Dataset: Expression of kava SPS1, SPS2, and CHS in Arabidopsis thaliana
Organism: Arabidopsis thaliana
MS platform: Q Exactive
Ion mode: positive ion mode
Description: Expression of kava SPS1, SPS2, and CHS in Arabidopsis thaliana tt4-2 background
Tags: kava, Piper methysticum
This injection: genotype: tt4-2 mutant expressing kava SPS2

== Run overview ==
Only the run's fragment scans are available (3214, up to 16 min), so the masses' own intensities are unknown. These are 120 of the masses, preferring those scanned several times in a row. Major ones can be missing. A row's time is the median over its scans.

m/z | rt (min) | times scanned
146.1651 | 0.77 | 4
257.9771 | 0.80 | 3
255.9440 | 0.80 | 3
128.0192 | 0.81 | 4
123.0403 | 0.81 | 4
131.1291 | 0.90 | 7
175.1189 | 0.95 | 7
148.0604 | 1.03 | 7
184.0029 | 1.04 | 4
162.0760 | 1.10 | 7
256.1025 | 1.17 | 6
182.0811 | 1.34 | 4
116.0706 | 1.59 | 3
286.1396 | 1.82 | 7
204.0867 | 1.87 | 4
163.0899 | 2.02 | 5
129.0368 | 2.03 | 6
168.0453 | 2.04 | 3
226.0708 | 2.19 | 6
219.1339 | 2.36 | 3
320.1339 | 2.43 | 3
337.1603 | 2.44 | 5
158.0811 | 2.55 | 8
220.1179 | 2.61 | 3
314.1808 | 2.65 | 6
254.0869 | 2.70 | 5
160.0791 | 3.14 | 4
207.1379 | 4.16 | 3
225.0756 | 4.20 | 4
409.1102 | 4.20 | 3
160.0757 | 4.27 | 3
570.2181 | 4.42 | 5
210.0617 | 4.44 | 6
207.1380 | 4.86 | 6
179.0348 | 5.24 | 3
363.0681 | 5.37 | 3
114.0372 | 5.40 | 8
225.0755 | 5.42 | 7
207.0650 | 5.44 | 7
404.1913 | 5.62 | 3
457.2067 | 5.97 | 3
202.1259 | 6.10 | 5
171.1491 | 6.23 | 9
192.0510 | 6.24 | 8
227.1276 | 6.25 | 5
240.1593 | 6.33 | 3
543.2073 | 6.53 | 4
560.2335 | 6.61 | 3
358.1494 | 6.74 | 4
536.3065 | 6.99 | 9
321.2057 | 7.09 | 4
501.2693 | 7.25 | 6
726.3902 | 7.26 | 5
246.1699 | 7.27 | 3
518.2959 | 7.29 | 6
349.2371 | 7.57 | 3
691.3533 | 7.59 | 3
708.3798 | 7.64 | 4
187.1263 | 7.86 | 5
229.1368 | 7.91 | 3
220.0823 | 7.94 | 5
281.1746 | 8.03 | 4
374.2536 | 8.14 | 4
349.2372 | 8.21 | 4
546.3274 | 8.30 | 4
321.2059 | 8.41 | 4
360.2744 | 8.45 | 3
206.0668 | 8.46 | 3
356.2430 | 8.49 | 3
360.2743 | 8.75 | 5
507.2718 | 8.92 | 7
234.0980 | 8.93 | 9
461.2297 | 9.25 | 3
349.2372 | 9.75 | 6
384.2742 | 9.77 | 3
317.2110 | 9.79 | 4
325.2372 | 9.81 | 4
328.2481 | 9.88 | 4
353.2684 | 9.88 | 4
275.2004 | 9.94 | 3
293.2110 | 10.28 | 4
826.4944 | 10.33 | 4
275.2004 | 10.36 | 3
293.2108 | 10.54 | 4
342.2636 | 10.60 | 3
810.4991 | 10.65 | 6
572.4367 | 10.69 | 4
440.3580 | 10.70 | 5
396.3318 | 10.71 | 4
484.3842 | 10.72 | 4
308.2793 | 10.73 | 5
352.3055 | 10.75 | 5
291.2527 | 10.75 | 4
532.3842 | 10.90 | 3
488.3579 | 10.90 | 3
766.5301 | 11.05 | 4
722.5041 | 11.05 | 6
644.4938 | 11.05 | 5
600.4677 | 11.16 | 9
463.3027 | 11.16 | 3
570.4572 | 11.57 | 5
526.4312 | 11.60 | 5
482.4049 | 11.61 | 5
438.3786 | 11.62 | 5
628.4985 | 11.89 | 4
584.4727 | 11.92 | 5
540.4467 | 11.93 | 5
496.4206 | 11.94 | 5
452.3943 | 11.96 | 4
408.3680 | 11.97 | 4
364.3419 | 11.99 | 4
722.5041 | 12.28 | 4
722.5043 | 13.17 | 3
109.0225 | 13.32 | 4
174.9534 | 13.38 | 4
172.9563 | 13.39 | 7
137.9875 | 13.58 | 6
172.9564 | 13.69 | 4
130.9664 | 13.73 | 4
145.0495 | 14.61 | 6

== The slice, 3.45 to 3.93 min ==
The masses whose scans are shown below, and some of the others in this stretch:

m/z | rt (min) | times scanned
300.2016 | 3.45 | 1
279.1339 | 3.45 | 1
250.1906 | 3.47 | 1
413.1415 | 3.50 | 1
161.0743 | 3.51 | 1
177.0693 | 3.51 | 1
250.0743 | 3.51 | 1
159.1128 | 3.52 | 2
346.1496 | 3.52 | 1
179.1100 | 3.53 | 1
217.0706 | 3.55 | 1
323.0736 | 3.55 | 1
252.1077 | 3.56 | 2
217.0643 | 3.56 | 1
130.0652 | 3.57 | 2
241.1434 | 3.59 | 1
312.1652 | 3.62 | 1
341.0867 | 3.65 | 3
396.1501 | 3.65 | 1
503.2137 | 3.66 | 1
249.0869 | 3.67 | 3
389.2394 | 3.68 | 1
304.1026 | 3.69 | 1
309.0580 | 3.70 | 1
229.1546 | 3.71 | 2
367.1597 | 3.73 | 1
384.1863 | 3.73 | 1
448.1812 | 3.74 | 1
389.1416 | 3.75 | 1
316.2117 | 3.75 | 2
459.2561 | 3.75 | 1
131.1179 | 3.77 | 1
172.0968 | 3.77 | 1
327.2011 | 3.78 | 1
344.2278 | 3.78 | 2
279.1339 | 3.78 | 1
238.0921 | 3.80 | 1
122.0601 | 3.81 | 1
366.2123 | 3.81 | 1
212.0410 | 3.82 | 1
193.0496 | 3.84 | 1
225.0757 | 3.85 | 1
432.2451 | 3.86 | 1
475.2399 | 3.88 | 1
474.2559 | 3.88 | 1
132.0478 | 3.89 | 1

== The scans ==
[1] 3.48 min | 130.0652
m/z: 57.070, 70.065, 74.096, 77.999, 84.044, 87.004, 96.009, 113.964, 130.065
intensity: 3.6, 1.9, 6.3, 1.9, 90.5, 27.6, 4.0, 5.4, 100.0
Tentative composition C9H8N+. This spectrum alone may not be enough to confirm it.

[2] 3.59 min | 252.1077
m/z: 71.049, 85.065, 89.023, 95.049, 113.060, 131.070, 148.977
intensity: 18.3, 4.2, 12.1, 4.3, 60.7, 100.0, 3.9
Composition C9H18NO7+; not identified further. Confidence 1.00.
Peak assignments: 71.049 C4H7O+ (C5H11NO6 lost); 85.065 C5H9O+ (C4H9NO6 lost); 89.023 C3H5O3+ (C6H13NO4 lost); 95.049 C6H7O+; 113.060 C6H9O2+ (C3H9NO5 lost); 131.070 C6H11O3+ (C3H7NO4 lost)

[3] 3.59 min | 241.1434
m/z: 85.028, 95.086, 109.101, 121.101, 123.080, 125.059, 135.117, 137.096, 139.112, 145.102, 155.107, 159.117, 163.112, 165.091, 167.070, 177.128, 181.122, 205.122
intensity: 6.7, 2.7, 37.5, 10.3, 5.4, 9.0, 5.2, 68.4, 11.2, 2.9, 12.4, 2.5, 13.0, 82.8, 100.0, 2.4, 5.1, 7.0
Likely formula C13H20O4 ([M+H]+, ion C13H21O4+). Confidence 0.92.
Peak assignments: 85.028 C4H5O2+ (C9H16O2 lost); 109.101 C8H13+ (C5H8O4 lost); 121.101 C9H13+ (C4H8O4 lost); 123.080 C8H11O+ (C5H10O3 lost); 125.059 C7H9O2+ (C6H12O2 lost); 135.117 C10H15+ (C3H6O4 lost); 137.096 C9H13O+ (C4H8O3 lost); 139.112 C9H15O+ (C4H6O3 lost); 155.107 C9H15O2+ (C4H6O2 lost); 163.112 C11H15O+ (C2H6O3 lost); 165.091 C10H13O2+ (C3H8O2 lost); 167.070 C9H11O3+ (C4H10O lost); 181.122 C11H17O2+ (C2H4O2 lost); 205.122 C13H17O2+ (2 H2O lost)

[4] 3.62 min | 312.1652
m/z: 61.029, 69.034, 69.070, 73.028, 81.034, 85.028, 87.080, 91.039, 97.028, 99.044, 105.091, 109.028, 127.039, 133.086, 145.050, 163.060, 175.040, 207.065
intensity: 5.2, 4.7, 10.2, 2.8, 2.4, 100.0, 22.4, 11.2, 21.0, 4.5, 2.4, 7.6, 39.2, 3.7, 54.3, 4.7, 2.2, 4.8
Likely formula C12H22O8 ([M+NH4]+, ion C12H26NO8+). Confidence 0.99.
Peak assignments: 61.029 C2H5O2+; 69.034 C4H5O+; 69.070 C5H9+; 85.028 C4H5O2+; 87.080 C5H11O+; 91.039 C3H7O3+; 97.028 C5H5O2+; 99.044 C5H7O2+; 109.028 C6H5O2+; 127.039 C6H7O3+; 145.050 C6H9O4+; 163.060 C6H11O5+ (C6H15NO3 lost)

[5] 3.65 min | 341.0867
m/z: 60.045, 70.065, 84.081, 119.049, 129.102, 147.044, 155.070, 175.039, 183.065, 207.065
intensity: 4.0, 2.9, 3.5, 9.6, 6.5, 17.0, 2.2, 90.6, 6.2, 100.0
Level 3: C15H16O9 | [M+H]+ | Sinapoyl malate or isomer | COc1cc(C=CC(=O)OC(CC(=O)O)C(=O)O)cc(OC)c1O. (Cinnamic acids and derivatives).
Peak assignments: 119.049 C8H7O+; 147.044 C9H7O2+ (C6H10O7 lost); 175.039 C10H7O3+ (C5H10O6 lost); 207.065 C11H11O4+ (C4H6O5 lost)

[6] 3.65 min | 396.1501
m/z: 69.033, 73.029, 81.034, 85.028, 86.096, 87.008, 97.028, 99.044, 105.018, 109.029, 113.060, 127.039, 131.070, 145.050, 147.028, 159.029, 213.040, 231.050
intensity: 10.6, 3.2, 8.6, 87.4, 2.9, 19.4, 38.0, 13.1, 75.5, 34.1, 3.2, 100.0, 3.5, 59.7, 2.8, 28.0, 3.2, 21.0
Likely formula C15H22O11 ([M+NH4]+, ion C15H26NO11+). Confidence 0.99.
Peak assignments: 69.033 C4H5O+; 81.034 C5H5O+; 85.028 C4H5O2+; 87.008 C3H3O3+; 97.028 C5H5O2+; 99.044 C5H7O2+; 105.018 C3H5O4+; 109.029 C6H5O2+; 127.039 C6H7O3+; 145.050 C6H9O4+; 159.029 C6H7O5+; 231.050 C9H11O7+ (C6H15NO4 lost)

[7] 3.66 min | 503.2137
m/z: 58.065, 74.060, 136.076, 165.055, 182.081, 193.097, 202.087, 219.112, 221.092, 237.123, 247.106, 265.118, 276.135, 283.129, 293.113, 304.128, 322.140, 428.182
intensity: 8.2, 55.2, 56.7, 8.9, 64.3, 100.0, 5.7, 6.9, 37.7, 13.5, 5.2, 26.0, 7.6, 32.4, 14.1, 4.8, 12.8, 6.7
Likely formula C24H30N4O8 ([M+H]+, ion C24H31N4O8+). Confidence 1.00. Class: Polypeptides.
Possible structures for C24H30N4O8 [M+H]+ (probability): CC(O)C(NC(=O)C(Cc1ccc(O)cc1)NC(=O)CN)C(=O)NC(Cc1ccc(O)cc1)C(=O)O (in silico) (22%); none of these (78%)
Peak assignments: 58.065 C3H8N+; 74.060 C3H8NO+; 136.076 C8H10NO+; 165.055 C9H9O3+; 182.081 C9H12NO3+; 193.097 C10H13N2O2+; 202.087 C12H12NO2+; 219.112 C12H15N2O2+; 221.092 C11H13N2O3+; 237.123 C12H17N2O3+; 265.118 C13H17N2O4+; 276.135 C14H18N3O3+; 283.129 C13H19N2O5+; 293.113 C14H17N2O5+; 304.128 C15H18N3O4+ (C9H13NO4 lost); 322.140 C15H20N3O5+ (C9H11NO3 lost); 428.182 C22H26N3O6+ (C2H5NO2 lost)

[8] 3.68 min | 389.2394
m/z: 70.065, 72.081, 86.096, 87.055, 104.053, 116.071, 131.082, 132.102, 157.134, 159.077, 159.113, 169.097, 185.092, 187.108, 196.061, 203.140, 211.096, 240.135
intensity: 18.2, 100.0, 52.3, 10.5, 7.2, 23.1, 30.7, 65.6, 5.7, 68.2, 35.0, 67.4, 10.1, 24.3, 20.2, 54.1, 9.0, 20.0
Likely formula C17H32N4O6 ([M+H]+, ion C17H33N4O6+). Confidence 0.99. Class: Polypeptides.
Peak assignments: 70.065 C4H8N+; 72.081 C4H10N+; 86.096 C5H12N+; 87.055 C3H7N2O+; 116.071 C5H10NO2+; 131.082 C5H11N2O2+; 132.102 C6H14NO2+; 157.134 C8H17N2O+; 159.077 C6H11N2O3+; 159.113 C7H15N2O2+; 169.097 C8H13N2O2+; 185.092 C8H13N2O3+; 187.108 C8H15N2O3+; 196.061 C9H10NO4+; 203.140 C9H19N2O3+ (C8H14N2O3 lost); 211.096 C11H15O4+ (C6H18N4O2 lost); 240.135 C11H18N3O3+ (C6H15NO3 lost)

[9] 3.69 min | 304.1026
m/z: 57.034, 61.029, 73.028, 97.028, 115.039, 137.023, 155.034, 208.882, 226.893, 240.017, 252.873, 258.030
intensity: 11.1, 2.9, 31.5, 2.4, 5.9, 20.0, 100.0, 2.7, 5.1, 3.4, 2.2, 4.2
Composition C12H18NO8+; not identified further. Confidence 0.98. Class: Organooxygen compounds.
Peak assignments: 57.034 C3H5O+; 73.028 C3H5O2+; 115.039 C5H7O3+ (C7H11NO5 lost); 137.023 C7H5O3+ (C5H13NO5 lost); 155.034 C7H7O4+ (C5H11NO4 lost)

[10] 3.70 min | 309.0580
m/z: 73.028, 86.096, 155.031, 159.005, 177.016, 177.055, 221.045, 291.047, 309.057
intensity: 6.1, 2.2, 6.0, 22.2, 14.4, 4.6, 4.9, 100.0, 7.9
[M+Na]+ of C12H14O8; a weak lead is 2,3-dihydroxybenzoic acid, O=C(O)c1cccc(OC2OCC(O)C(O)C2O)c1O or something close to it. Confidence 0.58.
Possible structures for C12H14O8 [M+Na]+ (probability): 2,3-dihydroxybenzoic acid, O=C(O)c1cccc(OC2OCC(O)C(O)C2O)c1O (8%); O=C(O)c1c(O)cccc1OC1OCC(O)C(O)C1O (in silico) (5%); O=C(O)c1ccc(OC2OCC(O)C(O)C2O)cc1O (in silico) (4%); none of these (83%)
Peak assignments: 73.028 C3H5O2+; 155.031 C5H8NaO4+ (C7H6O4 lost); 159.005 C7H4NaO3+ (C5H10O5 lost); 177.016 C7H6NaO4+ (C5H8O4 lost); 177.055 C10H9O3+ (C2H5NaO5 lost); 221.045 C11H9O5+; 291.047 C12H12NaO7+ (H2O lost); 309.057 precursor

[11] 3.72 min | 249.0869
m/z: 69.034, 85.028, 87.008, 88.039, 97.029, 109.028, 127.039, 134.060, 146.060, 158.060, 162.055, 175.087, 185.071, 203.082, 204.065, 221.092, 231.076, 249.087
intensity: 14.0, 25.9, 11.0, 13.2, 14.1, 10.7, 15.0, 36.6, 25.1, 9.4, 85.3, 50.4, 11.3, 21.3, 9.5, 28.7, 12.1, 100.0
Composition C12H13N2O4+; not identified further. Confidence 0.99.
Possible structures for C12H12N2O4 [M+H]+ (probability): 2-formamido-3-(5-hydroxy-1H-indol-3-yl)propanoic acid, O=CNC(Cc1c[nH]c2ccc(O)cc12)C(=O)O (43%); none of these (57%)
Peak assignments: 69.034 C4H5O+ (C8H8N2O3 lost); 85.028 C4H5O2+ (C8H8N2O2 lost); 87.008 C3H3O3+ (C9H10N2O lost); 88.039 C3H6NO2+ (C9H7NO2 lost); 97.029 C5H5O2+ (C7H8N2O2 lost); 109.028 C6H5O2+ (C6H8N2O2 lost); 127.039 C6H7O3+ (C6H6N2O lost); 134.060 C8H8NO+ (C4H5NO3 lost); 146.060 C9H8NO+ (C3H5NO3 lost); 158.060 C10H8NO+ (C2H5NO3 lost); 162.055 C9H8NO2+ (C3H5NO2 lost); 175.087 C10H11N2O+ (C2H2O3 lost); 185.071 C11H9N2O+ (CH2O2 + H2O lost); 203.082 C11H11N2O2+ (CH2O2 lost); 204.065 C11H10NO3+ (CH3NO lost); 221.092 C11H13N2O3+ (CO lost); 231.076 C12H11N2O3+ (H2O lost); 249.087 precursor

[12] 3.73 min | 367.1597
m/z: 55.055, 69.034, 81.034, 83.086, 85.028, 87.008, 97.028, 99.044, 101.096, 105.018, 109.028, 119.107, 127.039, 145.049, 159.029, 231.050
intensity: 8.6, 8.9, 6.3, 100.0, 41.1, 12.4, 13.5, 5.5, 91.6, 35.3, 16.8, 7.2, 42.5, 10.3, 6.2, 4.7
Likely formula C15H26O10 ([M+H]+, ion C15H27O10+). Confidence 0.99. Class: Fatty Acyls.
Peak assignments: 55.055 C4H7+; 69.034 C4H5O+; 81.034 C5H5O+; 83.086 C6H11+; 85.028 C4H5O2+; 87.008 C3H3O3+; 97.028 C5H5O2+; 99.044 C5H7O2+; 101.096 C6H13O+; 105.018 C3H5O4+; 109.028 C6H5O2+; 119.107 C6H15O2+; 127.039 C6H7O3+; 145.049 C6H9O4+; 159.029 C6H7O5+

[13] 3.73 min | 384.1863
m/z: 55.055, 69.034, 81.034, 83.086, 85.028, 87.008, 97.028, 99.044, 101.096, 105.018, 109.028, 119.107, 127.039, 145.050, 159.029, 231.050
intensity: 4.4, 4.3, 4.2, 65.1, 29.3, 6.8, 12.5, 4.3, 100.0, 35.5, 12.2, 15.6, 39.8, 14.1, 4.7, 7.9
Comes out with scan 12, and the two masses fit one molecule, C15H26O10, as [M+H]+ there and [M+NH4]+ here. The ion is then C15H30NO10+.
Peak assignments: 55.055 C4H7+; 69.034 C4H5O+; 81.034 C5H5O+; 83.086 C6H11+; 85.028 C4H5O2+; 87.008 C3H3O3+; 97.028 C5H5O2+; 99.044 C5H7O2+; 101.096 C6H13O+; 105.018 C3H5O4+; 109.028 C6H5O2+; 119.107 C6H15O2+; 127.039 C6H7O3+; 145.050 C6H9O4+; 159.029 C6H7O5+

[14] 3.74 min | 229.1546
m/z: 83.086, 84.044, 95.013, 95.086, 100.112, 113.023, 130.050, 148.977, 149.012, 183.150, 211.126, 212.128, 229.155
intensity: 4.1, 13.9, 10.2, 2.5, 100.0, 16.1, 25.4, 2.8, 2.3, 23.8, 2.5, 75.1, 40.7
Likely formula C11H20N2O3 ([M+H]+, ion C11H21N2O3+). Confidence 0.98. Class: Carboxylic acids and derivatives.
Possible structures for C11H20N2O3 [M+H]+ (probability): 2-amino-5-(cyclohexylamino)-5-oxopentanoic acid, NC(CCC(=O)NC1CCCCC1)C(=O)O (49%); none of these (51%)
Peak assignments: 83.086 C6H11+ (C5H10N2O3 lost); 84.044 C4H6NO+ (C7H15NO2 lost); 95.013 C5H3O2+; 100.112 C6H14N+ (C5H7NO3 lost); 113.023 C5H5O3+ (C6H16N2 lost); 130.050 C5H8NO3+ (C6H13N lost); 183.150 C10H19N2O+ (CH2O2 lost); 212.128 C11H18NO3+ (NH3 lost); 229.155 precursor

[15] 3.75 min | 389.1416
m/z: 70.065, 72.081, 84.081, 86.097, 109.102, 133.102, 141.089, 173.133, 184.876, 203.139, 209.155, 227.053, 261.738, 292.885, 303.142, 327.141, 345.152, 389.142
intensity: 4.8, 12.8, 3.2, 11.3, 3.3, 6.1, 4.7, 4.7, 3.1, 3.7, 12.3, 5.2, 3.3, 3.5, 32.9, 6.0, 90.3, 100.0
Elutes with scan 12, and the two masses fit one molecule, C15H26O10, as [M+H]+ there and [M+Na]+ here. Without that clue: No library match. Formula: undetermined. Mass differences fit CO2 to 345.152, C3H2O3 to 303.142. Small ions: 86.097 C5H12N+, 72.081 C4H10N+, 70.065 C4H8N+.

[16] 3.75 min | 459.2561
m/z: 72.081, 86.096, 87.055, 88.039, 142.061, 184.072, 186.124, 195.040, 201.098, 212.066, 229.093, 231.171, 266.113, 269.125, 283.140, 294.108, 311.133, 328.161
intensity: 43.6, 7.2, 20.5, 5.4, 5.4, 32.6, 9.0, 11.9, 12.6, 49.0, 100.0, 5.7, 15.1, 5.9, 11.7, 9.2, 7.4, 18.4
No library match. Formula: undetermined. Small ions: 142.061 C5H8N3O2+, 88.039 C3H6NO2+, 87.055 C3H7N2O+, 86.096 C5H12N+, 72.081 C4H10N+.

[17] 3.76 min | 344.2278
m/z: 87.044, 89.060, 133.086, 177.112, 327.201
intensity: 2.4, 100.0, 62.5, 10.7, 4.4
Likely heptaethylene glycol, OCCOCCOCCOCCOCCOCCOCCO (C14H30O8, [M+NH4]+). Confidence 0.82. Class: Organooxygen compounds.
Possible structures for C14H30O8 [M+NH4]+ (probability): heptaethylene glycol, OCCOCCOCCOCCOCCOCCOCCO (82%); none of these (18%)
Peak assignments: 89.060 C4H9O2+ (piece *CCOCCO); 133.086 C6H13O3+ (piece *CCOCCOCCO); 177.112 C8H17O4+ (piece *CCOCCOCCOCCO); 327.201 C14H31O8+ (NH3 lost)

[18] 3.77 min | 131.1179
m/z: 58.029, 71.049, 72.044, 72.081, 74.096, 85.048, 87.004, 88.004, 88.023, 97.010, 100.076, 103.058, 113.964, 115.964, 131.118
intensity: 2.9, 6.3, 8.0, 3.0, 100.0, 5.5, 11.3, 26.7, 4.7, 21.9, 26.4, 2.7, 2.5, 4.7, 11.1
[M+H]+ of C6H14N2O; best candidate, uncertain: 1,1-diethyl-3-methylurea, CCN(CC)C(=O)NC. Confidence 0.52. Class: Organic carbonic acids and derivatives.
Possible structures for C6H14N2O [M+H]+ (probability): 1,1-diethyl-3-methylurea, CCN(CC)C(=O)NC (52%); none of these (48%)
Peak assignments: 71.049 C4H7O+ (C2H8N2 lost); 72.044 C3H6NO+ (C3H9N lost); 74.096 C4H12N+ (C2H3NO lost); 100.076 C5H10NO+ (CH5N lost); 131.118 precursor

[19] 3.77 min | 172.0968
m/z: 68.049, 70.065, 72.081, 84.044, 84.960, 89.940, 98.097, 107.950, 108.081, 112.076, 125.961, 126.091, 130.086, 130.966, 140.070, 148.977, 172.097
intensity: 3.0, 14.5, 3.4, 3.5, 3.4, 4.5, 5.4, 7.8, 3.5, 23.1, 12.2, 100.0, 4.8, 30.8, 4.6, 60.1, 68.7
Composition C8H14NO3+; not identified further. Confidence 0.99.
Peak assignments: 70.065 C4H8N+ (C4H6O3 lost); 98.097 C6H12N+ (C2H2O3 lost); 112.076 C6H10NO+ (C2H4O2 lost); 126.091 C7H12NO+ (CH2O2 lost); 130.086 C6H12NO2+ (C2H2O lost); 140.070 C7H10NO2+ (CH4O lost); 172.097 precursor

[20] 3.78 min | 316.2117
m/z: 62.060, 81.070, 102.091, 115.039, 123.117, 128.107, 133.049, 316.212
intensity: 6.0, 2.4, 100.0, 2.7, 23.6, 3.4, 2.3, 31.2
Likely formula C16H29NO5 ([M+H]+, ion C16H30NO5+). Confidence 0.91. Class: Fatty Acyls.
Possible structures for C16H29NO5 [M+H]+ (probability): COC(=O)CCC(=O)OCCN1C(C)(C)CC(O)CC1(C)C (11%); CC1(C)CC(OC(=O)CCCC(=O)O)CC(C)(C)N1CCO (in silico) (3%); COC(=O)CCC(=O)OC1CC(C)(C)N(CCO)C(C)(C)C1 (in silico) (3%); none of these (83%)
Peak assignments: 62.060 C2H8NO+; 102.091 C5H12NO+; 123.117 C9H15+ (C7H15NO5 lost); 316.212 precursor

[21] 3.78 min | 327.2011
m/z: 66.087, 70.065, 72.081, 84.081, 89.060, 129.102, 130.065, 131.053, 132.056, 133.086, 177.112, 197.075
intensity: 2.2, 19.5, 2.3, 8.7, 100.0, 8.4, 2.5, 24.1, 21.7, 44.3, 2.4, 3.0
Comes out with scan 17, and together they fit one molecule, C14H30O8, as [M+NH4]+ there and [M+H]+ here. Going by this scan only: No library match. Formula: undetermined. Small ions: 133.086 C6H13O3+, 129.102 C6H13N2O+, 89.060 C4H9O2+, 84.081 C5H10N+, 70.065 C4H8N+.

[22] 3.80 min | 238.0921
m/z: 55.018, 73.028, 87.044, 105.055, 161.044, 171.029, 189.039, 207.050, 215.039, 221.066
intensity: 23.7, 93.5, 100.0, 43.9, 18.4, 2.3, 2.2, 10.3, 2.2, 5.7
Composition C8H16NO7+; not identified further. Confidence 1.00.
Peak assignments: 55.018 C3H3O+ (C5H13NO6 lost); 73.028 C3H5O2+ (C5H11NO5 lost); 87.044 C4H7O2+ (C4H9NO5 lost); 105.055 C4H9O3+ (C4H7NO4 lost); 161.044 C6H9O5+ (C2H7NO2 lost); 207.050 C7H11O7+ (CH5N lost); 221.066 C8H13O7+ (NH3 lost)

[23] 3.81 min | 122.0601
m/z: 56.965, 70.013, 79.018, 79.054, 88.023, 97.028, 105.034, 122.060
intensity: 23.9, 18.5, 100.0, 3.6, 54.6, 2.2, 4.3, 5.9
Tentative composition C7H8NO+. This spectrum alone may not be enough to confirm it. Confidence 0.84.
Peak assignments: 79.018 C5H3O+ (C2H5N lost); 105.034 C7H5O+ (NH3 lost); 122.060 precursor

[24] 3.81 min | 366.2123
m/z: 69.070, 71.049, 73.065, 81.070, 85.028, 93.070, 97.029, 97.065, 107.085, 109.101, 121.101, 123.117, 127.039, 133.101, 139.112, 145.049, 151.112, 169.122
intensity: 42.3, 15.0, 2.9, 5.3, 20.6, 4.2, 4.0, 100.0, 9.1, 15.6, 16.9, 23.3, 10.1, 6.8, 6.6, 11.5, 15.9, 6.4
Likely formula C16H28O8 ([M+NH4]+, ion C16H32NO8+). Confidence 0.98.
Peak assignments: 69.070 C5H9+; 71.049 C4H7O+; 81.070 C6H9+; 85.028 C4H5O2+; 93.070 C7H9+; 97.065 C6H9O+; 107.085 C8H11+; 109.101 C8H13+; 121.101 C9H13+; 123.117 C9H15+; 127.039 C6H7O3+; 133.101 C10H13+; 139.112 C9H15O+; 145.049 C6H9O4+; 151.112 C10H15O+; 169.122 C10H17O2+ (C6H15NO6 lost)

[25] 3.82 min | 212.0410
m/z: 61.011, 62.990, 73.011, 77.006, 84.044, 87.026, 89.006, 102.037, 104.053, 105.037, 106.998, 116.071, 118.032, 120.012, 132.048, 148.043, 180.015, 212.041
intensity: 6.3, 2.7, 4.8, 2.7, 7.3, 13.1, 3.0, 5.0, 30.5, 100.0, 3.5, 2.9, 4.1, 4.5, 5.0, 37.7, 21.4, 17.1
Likely formula C6H13NO3S2 ([M+H]+, ion C6H14NO3S2+). Confidence 0.92.
Peak assignments: 61.011 C2H5S+ (C4H9NO3S lost); 73.011 C3H5S+ (C3H9NO3S lost); 84.044 C4H6NO+; 87.026 C4H7S+ (C2H7NO3S lost); 102.037 C4H8NS+ (C2H6O3S lost); 104.053 C4H10NS+ (C2H4O3S lost); 105.037 C4H9OS+ (C2H5NO2S lost); 118.032 C4H8NOS+ (C2H6O2S lost); 120.012 C3H6NO2S+ (C3H8OS lost); 132.048 C5H10NOS+ (CH4O2S lost); 148.043 C5H10NO2S+ (CH4OS lost); 180.015 C5H10NO2S2+ (CH4O lost); 212.041 precursor

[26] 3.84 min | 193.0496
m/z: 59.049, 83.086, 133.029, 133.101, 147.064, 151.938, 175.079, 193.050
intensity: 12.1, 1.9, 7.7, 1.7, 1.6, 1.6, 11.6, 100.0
Tentative composition C10H9O4+.

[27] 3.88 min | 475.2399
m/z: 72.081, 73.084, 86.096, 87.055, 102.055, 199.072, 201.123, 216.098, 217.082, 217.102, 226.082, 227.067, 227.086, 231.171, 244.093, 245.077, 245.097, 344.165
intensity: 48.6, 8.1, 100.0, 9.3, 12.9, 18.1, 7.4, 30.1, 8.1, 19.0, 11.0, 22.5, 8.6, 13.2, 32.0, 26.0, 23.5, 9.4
Likely formula C20H34N4O9 ([M+H]+, ion C20H35N4O9+). Confidence 0.99. Class: Polypeptides.
Peak assignments: 72.081 C4H10N+; 86.096 C5H12N+; 87.055 C3H7N2O+; 102.055 C4H8NO2+; 199.072 C8H11N2O4+; 201.123 C9H17N2O3+; 216.098 C8H14N3O4+; 217.082 C8H13N2O5+; 217.102 C17H13+; 226.082 C9H12N3O4+; 227.067 C9H11N2O5+; 227.086 C18H11+; 231.171 C11H23N2O3+; 244.093 C9H14N3O5+; 245.077 C9H13N2O6+; 245.097 C6H17N2O8+

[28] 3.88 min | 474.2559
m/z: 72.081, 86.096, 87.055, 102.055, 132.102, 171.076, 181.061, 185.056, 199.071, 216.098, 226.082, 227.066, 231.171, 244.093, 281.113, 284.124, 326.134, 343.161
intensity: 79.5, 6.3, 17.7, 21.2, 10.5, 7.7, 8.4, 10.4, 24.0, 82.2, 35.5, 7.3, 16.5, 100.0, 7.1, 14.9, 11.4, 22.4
Likely formula C20H35N5O8 ([M+H]+, ion C20H36N5O8+). Confidence 0.99.
Peak assignments: 72.081 C4H10N+; 86.096 C5H12N+; 87.055 C3H7N2O+; 102.055 C4H8NO2+; 132.102 C6H14NO2+; 171.076 C7H11N2O3+; 181.061 C8H9N2O3+; 185.056 C7H9N2O4+; 199.071 C8H11N2O4+; 216.098 C8H14N3O4+; 226.082 C9H12N3O4+; 227.066 C9H11N2O5+; 231.171 C11H23N2O3+; 244.093 C9H14N3O5+; 281.113 C13H17N2O5+ (C7H19N3O3 lost); 284.124 C12H18N3O5+ (C8H18N2O3 lost); 326.134 C14H20N3O6+ (C6H16N2O2 lost); 343.161 C14H23N4O6+ (C6H13NO2 lost)

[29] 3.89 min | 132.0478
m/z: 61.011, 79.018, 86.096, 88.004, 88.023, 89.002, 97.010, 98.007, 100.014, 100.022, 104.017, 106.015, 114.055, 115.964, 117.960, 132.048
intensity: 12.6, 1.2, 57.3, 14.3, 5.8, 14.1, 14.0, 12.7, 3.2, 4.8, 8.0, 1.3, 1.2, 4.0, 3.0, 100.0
Tentative composition C5H10NOS+. This spectrum alone may not be enough to confirm it.

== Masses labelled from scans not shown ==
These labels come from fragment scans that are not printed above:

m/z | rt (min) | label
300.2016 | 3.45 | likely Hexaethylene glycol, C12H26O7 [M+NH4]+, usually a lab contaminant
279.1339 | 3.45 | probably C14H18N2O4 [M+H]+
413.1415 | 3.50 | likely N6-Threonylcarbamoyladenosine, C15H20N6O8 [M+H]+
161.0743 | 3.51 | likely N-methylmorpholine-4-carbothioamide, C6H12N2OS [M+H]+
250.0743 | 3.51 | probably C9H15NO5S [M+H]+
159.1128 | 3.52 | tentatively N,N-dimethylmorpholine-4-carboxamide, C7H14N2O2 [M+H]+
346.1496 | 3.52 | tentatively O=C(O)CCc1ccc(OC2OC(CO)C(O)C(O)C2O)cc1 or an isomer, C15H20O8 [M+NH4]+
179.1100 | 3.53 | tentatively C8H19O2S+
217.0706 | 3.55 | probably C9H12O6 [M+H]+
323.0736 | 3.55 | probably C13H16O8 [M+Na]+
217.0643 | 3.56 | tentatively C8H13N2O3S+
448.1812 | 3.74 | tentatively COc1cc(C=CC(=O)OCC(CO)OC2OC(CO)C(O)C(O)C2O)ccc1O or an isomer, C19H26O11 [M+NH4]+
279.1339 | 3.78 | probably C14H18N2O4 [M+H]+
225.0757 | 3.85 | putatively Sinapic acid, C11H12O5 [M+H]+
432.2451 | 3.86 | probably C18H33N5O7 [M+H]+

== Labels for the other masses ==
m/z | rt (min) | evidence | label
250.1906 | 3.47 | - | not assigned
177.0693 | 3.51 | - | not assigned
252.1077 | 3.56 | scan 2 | C9H18NO7+
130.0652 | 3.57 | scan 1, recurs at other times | tentatively C9H8N+ (perhaps background, or a peak's tail)
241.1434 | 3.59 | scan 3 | probably C13H20O4 [M+H]+
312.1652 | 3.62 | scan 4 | probably C12H22O8 [M+NH4]+
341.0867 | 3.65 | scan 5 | tentatively Sinapoyl malate or an isomer, C15H16O9 [M+H]+
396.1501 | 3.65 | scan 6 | probably C15H22O11 [M+NH4]+
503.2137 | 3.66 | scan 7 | probably C24H30N4O8 [M+H]+
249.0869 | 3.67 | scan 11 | C12H13N2O4+
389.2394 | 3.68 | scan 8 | probably C17H32N4O6 [M+H]+
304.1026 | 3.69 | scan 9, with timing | probably [M+NH4]+ of the molecule that gives 309.0580 (tentatively 2,3-dihydroxybenzoic acid or an isomer)
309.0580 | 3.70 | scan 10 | tentatively 2,3-dihydroxybenzoic acid or an isomer, C12H14O8 [M+Na]+
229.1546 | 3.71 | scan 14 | probably C11H20N2O3 [M+H]+
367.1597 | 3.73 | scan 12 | probably C15H26O10 [M+H]+
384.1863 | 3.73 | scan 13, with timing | probably [M+NH4]+ of the molecule that gives 367.1597 (C15H26O10)
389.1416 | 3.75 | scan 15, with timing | probably [M+Na]+ of the molecule that gives 367.1597 (C15H26O10)
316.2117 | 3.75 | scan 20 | probably C16H29NO5 [M+H]+
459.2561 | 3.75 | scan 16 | not assigned
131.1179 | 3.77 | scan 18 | tentatively 1,1-diethyl-3-methylurea, C6H14N2O [M+H]+
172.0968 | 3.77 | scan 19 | C8H14NO3+
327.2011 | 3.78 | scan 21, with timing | probably [M+H]+ of the molecule that gives 344.2278 (likely heptaethylene glycol), usually a lab contaminant
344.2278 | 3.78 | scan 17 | likely heptaethylene glycol, C14H30O8 [M+NH4]+, usually a lab contaminant
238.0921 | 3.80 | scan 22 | C8H16NO7+
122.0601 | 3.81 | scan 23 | tentatively C7H8NO+
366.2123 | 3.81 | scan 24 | probably C16H28O8 [M+NH4]+
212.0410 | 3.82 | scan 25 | probably C6H13NO3S2 [M+H]+
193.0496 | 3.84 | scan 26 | tentatively C10H9O4+
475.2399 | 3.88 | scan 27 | probably C20H34N4O9 [M+H]+
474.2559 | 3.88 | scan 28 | probably C20H35N5O8 [M+H]+
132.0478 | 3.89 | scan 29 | tentatively C5H10NOS+

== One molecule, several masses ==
- At 3.70 min, 2 masses probably come from one molecule, tentatively 2,3-dihydroxybenzoic acid or an isomer (C12H14O8): 309.0580 [M+Na]+ and 304.1026 [M+NH4]+.
- At 3.73 min, 3 masses probably come from one molecule, C15H26O10: 367.1597 [M+H]+, 389.1416 [M+Na]+ and 384.1863 [M+NH4]+.
- At 3.78 min, 2 masses probably come from one molecule, likely heptaethylene glycol (C14H30O8), usually a lab contaminant: 344.2278 [M+NH4]+ and 327.2011 [M+H]+.